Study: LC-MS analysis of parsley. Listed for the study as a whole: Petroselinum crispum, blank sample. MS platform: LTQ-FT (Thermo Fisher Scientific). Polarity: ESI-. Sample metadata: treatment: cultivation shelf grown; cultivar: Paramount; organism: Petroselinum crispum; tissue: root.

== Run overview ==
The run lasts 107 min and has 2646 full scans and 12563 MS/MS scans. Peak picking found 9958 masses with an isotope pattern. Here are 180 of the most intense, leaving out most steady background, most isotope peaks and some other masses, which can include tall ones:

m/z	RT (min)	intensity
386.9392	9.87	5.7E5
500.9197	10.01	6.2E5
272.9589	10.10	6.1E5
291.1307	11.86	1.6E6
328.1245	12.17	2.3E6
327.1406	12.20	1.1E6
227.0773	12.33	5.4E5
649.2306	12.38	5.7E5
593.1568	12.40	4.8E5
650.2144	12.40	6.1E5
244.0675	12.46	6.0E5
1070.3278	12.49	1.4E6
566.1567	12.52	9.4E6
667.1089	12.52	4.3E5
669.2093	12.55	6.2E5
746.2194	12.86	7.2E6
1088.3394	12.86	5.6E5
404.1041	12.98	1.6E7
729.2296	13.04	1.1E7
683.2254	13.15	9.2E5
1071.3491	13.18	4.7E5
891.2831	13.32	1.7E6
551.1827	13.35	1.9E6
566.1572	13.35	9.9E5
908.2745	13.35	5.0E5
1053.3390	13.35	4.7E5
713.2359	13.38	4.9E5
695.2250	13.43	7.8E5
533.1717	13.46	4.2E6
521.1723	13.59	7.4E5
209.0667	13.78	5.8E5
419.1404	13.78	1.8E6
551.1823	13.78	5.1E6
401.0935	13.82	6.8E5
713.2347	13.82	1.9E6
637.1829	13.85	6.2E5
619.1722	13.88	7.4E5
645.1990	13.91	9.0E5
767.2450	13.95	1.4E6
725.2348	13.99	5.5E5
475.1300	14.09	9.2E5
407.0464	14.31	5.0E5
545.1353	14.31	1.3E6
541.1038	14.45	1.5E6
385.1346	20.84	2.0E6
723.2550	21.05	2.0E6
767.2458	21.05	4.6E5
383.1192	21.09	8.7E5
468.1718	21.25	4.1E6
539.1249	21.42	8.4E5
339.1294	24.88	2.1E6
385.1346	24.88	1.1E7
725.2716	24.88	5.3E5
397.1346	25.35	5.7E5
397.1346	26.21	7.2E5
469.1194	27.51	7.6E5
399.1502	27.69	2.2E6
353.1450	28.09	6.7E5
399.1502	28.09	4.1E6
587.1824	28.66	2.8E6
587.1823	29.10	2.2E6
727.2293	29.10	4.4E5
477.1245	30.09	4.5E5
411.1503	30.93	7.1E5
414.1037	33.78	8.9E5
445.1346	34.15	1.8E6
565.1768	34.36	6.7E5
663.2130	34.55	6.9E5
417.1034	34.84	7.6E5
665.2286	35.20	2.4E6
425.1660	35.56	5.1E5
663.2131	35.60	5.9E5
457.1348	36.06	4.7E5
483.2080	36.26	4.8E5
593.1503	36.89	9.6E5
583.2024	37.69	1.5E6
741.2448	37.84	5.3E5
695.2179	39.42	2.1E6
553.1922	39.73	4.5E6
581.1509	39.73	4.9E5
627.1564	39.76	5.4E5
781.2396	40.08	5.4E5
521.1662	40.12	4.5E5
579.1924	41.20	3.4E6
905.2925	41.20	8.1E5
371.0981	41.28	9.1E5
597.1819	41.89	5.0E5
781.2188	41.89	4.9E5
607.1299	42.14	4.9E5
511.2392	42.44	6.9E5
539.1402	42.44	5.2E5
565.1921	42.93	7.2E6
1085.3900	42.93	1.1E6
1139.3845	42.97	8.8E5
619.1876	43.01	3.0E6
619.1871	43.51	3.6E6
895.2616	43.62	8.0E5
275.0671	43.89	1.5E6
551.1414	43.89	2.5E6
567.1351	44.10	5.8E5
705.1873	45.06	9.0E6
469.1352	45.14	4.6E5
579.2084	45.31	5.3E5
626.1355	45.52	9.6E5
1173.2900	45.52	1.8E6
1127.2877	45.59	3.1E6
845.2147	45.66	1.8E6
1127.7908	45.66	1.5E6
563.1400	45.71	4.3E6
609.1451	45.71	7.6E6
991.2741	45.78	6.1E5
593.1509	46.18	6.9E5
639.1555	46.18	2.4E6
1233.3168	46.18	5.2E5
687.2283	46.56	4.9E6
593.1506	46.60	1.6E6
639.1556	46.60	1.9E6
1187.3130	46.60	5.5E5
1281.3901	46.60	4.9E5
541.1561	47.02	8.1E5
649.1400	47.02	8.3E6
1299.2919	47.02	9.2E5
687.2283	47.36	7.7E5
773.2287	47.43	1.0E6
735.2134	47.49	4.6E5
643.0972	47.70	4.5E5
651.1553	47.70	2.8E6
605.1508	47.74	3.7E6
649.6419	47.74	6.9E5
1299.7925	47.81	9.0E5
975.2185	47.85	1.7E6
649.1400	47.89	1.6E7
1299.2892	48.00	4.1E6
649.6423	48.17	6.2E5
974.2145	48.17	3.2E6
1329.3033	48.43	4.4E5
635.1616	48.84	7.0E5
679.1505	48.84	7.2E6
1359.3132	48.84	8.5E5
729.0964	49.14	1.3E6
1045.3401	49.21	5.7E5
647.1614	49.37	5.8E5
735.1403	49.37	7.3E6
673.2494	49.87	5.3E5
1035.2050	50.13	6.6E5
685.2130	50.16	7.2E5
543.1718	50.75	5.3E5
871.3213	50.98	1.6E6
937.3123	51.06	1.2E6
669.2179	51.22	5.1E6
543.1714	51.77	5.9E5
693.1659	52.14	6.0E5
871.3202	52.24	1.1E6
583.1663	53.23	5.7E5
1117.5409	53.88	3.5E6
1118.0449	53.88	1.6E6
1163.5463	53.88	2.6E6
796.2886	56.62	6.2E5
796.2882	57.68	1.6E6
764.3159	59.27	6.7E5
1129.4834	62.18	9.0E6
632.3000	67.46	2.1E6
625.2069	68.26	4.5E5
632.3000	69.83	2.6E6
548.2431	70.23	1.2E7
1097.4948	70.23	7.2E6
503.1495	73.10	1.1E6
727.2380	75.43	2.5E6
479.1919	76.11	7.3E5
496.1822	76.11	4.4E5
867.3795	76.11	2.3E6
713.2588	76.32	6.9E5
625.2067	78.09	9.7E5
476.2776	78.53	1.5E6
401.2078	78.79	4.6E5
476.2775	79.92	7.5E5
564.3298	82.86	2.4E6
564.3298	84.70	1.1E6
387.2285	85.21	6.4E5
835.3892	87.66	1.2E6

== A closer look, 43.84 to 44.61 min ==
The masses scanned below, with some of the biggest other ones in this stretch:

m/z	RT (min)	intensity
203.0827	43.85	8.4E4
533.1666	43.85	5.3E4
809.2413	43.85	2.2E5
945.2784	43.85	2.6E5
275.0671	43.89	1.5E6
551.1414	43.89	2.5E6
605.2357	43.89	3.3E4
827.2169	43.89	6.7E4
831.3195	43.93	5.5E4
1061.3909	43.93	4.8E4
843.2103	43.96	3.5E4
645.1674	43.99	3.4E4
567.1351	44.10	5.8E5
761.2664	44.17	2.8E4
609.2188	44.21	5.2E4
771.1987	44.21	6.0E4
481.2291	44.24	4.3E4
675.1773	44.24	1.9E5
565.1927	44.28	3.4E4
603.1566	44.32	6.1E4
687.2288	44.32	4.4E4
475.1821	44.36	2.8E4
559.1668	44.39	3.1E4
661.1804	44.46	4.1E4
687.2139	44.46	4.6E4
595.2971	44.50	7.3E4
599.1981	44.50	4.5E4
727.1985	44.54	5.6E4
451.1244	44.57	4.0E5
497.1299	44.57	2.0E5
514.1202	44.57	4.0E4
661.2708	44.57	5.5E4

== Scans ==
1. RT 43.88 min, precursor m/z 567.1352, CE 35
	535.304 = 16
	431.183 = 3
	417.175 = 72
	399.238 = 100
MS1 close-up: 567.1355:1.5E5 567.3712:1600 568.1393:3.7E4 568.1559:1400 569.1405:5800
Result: The ion is C25H27O15-. This scan alone may not settle the call. Some main peaks are unassigned, so the spectrum may be mixed.

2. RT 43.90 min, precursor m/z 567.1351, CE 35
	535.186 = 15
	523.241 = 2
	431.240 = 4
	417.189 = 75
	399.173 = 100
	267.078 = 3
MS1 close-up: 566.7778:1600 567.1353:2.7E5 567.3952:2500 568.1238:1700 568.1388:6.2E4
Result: The ion is C25H27O15-. This scan alone may not settle the call. Some main peaks are unassigned, so the spectrum may be mixed.

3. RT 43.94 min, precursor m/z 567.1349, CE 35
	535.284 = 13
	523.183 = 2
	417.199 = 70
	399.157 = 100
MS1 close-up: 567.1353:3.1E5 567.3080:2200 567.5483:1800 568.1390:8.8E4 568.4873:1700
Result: The ion is C25H27O15-. This scan alone may not settle the call. Some main peaks are unassigned, so the spectrum may be mixed.

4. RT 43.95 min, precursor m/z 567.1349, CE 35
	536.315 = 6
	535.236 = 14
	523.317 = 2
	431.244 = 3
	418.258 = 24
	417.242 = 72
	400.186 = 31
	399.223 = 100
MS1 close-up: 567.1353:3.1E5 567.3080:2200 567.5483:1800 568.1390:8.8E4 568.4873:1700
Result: The ion is C25H27O15-. This scan alone may not settle the call. Some main peaks are unassigned, so the spectrum may be mixed.

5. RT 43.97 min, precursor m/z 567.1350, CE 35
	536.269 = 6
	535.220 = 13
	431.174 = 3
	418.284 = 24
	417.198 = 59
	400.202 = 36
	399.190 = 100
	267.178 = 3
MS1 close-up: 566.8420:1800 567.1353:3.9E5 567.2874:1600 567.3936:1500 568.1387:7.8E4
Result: The ion is C25H27O15-. This scan alone may not settle the call. Some main peaks are unassigned, so the spectrum may be mixed.

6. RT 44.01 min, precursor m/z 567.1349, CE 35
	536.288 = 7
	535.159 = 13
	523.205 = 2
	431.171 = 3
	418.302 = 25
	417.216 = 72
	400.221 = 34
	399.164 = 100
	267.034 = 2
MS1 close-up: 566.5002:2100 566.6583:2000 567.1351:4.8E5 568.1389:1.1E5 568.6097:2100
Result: The ion is C25H27O15-. This scan alone may not settle the call. Some main peaks are unassigned, so the spectrum may be mixed.

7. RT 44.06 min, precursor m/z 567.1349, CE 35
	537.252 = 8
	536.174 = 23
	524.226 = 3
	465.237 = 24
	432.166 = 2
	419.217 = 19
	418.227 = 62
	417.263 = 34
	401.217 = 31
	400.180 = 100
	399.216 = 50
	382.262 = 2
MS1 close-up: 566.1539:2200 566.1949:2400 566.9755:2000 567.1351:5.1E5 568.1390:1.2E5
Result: The ion is C25H27O15-. This scan alone may not settle the call. Some main peaks are unassigned, so the spectrum may be mixed.

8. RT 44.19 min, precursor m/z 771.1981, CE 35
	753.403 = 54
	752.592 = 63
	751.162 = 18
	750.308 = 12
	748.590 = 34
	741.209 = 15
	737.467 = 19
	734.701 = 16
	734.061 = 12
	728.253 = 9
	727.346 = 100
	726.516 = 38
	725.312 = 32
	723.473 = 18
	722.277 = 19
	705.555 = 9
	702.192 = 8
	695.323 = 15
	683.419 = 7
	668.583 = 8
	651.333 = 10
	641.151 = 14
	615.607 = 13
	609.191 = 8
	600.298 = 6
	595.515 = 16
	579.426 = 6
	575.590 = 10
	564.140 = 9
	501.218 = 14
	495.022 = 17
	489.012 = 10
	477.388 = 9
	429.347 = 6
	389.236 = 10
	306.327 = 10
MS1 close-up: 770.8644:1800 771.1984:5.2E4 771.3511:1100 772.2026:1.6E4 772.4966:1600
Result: Ion formula probably C33H39O21-. This scan alone may not settle the call. Some main peaks are unassigned, so the spectrum may be mixed.

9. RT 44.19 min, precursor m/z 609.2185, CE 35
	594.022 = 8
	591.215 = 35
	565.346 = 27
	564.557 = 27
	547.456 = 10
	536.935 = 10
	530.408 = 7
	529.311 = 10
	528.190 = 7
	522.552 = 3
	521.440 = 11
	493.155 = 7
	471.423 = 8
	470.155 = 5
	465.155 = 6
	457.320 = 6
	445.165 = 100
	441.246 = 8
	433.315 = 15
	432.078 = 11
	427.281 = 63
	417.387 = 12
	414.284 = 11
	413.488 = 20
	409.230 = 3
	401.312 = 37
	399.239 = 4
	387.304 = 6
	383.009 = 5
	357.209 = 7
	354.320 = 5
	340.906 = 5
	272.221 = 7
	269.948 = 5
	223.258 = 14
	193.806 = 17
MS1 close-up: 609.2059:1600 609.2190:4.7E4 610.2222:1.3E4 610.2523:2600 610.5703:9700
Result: Ion formula probably C29H37O14-. Some main peaks are unassigned, so the spectrum may be mixed.

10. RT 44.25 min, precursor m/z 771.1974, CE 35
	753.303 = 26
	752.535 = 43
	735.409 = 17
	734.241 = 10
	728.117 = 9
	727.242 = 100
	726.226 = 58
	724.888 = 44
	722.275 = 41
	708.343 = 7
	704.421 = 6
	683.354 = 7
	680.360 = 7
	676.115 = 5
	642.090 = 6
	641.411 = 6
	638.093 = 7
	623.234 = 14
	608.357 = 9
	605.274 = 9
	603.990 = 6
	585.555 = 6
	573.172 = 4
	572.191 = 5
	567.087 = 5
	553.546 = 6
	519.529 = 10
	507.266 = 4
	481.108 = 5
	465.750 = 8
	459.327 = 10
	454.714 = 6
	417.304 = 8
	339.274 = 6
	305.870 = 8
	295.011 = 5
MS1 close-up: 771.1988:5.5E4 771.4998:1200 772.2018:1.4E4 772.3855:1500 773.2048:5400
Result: Ion formula probably C33H39O21-. This scan alone may not settle the call. Some main peaks are unassigned, so the spectrum may be mixed.

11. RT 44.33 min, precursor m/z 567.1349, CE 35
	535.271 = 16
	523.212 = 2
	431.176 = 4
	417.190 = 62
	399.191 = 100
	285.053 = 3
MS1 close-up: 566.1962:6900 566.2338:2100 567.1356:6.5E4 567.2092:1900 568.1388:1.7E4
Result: The ion is C25H27O15-. This scan alone may not settle the call. Some main peaks are unassigned, so the spectrum may be mixed.

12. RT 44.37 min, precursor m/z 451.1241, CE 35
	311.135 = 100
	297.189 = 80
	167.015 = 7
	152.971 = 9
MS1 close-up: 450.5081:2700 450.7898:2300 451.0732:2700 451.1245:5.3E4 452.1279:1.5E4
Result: Ion formula probably C21H23O11-. This scan alone may not settle the call. Some main peaks are unassigned, so the spectrum may be mixed.

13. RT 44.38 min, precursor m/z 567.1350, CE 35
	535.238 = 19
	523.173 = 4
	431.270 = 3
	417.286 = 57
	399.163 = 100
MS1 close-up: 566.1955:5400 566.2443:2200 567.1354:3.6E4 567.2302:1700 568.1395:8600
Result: The ion is C25H27O15-. This scan alone may not settle the call.

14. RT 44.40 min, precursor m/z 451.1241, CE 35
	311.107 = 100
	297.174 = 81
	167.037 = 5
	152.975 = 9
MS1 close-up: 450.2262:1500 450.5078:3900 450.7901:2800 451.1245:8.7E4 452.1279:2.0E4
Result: Ion formula probably C21H23O11-. This scan alone may not settle the call. Some main peaks are unassigned, so the spectrum may be mixed.

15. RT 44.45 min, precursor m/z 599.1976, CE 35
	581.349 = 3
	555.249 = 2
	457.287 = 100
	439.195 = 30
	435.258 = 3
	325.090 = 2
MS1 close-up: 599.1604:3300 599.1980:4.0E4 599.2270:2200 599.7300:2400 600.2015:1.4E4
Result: Ion formula probably C27H35O15-. Some main peaks are unassigned, so the spectrum may be mixed.

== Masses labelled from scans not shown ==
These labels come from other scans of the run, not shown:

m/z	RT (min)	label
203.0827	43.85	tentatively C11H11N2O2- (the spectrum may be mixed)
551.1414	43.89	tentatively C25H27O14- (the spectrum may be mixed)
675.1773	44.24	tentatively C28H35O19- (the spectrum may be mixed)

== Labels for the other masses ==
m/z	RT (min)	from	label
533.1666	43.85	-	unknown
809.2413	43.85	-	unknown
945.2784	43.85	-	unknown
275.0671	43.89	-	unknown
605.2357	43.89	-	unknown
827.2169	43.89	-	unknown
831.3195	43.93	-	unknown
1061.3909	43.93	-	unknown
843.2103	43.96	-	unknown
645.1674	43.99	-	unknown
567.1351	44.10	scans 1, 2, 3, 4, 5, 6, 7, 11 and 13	probably C25H27O15- (the spectrum may be mixed)
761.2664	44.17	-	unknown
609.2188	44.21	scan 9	tentatively C29H37O14- (the spectrum may be mixed)
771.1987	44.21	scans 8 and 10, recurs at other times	tentatively C33H39O21- (the spectrum may be mixed) (perhaps background, or a peak's tail)
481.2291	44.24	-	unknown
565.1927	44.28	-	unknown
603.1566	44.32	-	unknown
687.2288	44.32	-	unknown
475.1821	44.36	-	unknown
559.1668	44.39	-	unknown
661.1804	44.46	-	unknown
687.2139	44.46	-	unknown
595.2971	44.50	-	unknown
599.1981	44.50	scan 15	tentatively C27H35O15- (the spectrum may be mixed)
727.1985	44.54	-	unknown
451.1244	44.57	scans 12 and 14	tentatively C21H23O11- (the spectrum may be mixed), which with 497.1299 and 514.1202 fits [M-H]- of C21H24O11
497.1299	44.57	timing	probably [M+HCOO]- of the molecule that gives 451.1244 (tentatively C21H24O11)
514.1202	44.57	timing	probably [M+NO3]- of the molecule that gives 451.1244 (tentatively C21H24O11)
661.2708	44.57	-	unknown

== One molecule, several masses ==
- At 44.57 min, 3 masses probably come from one molecule, C21H24O11: 451.1244 [M-H]-, 497.1299 [M+HCOO]- and 514.1202 [M+NO3]-.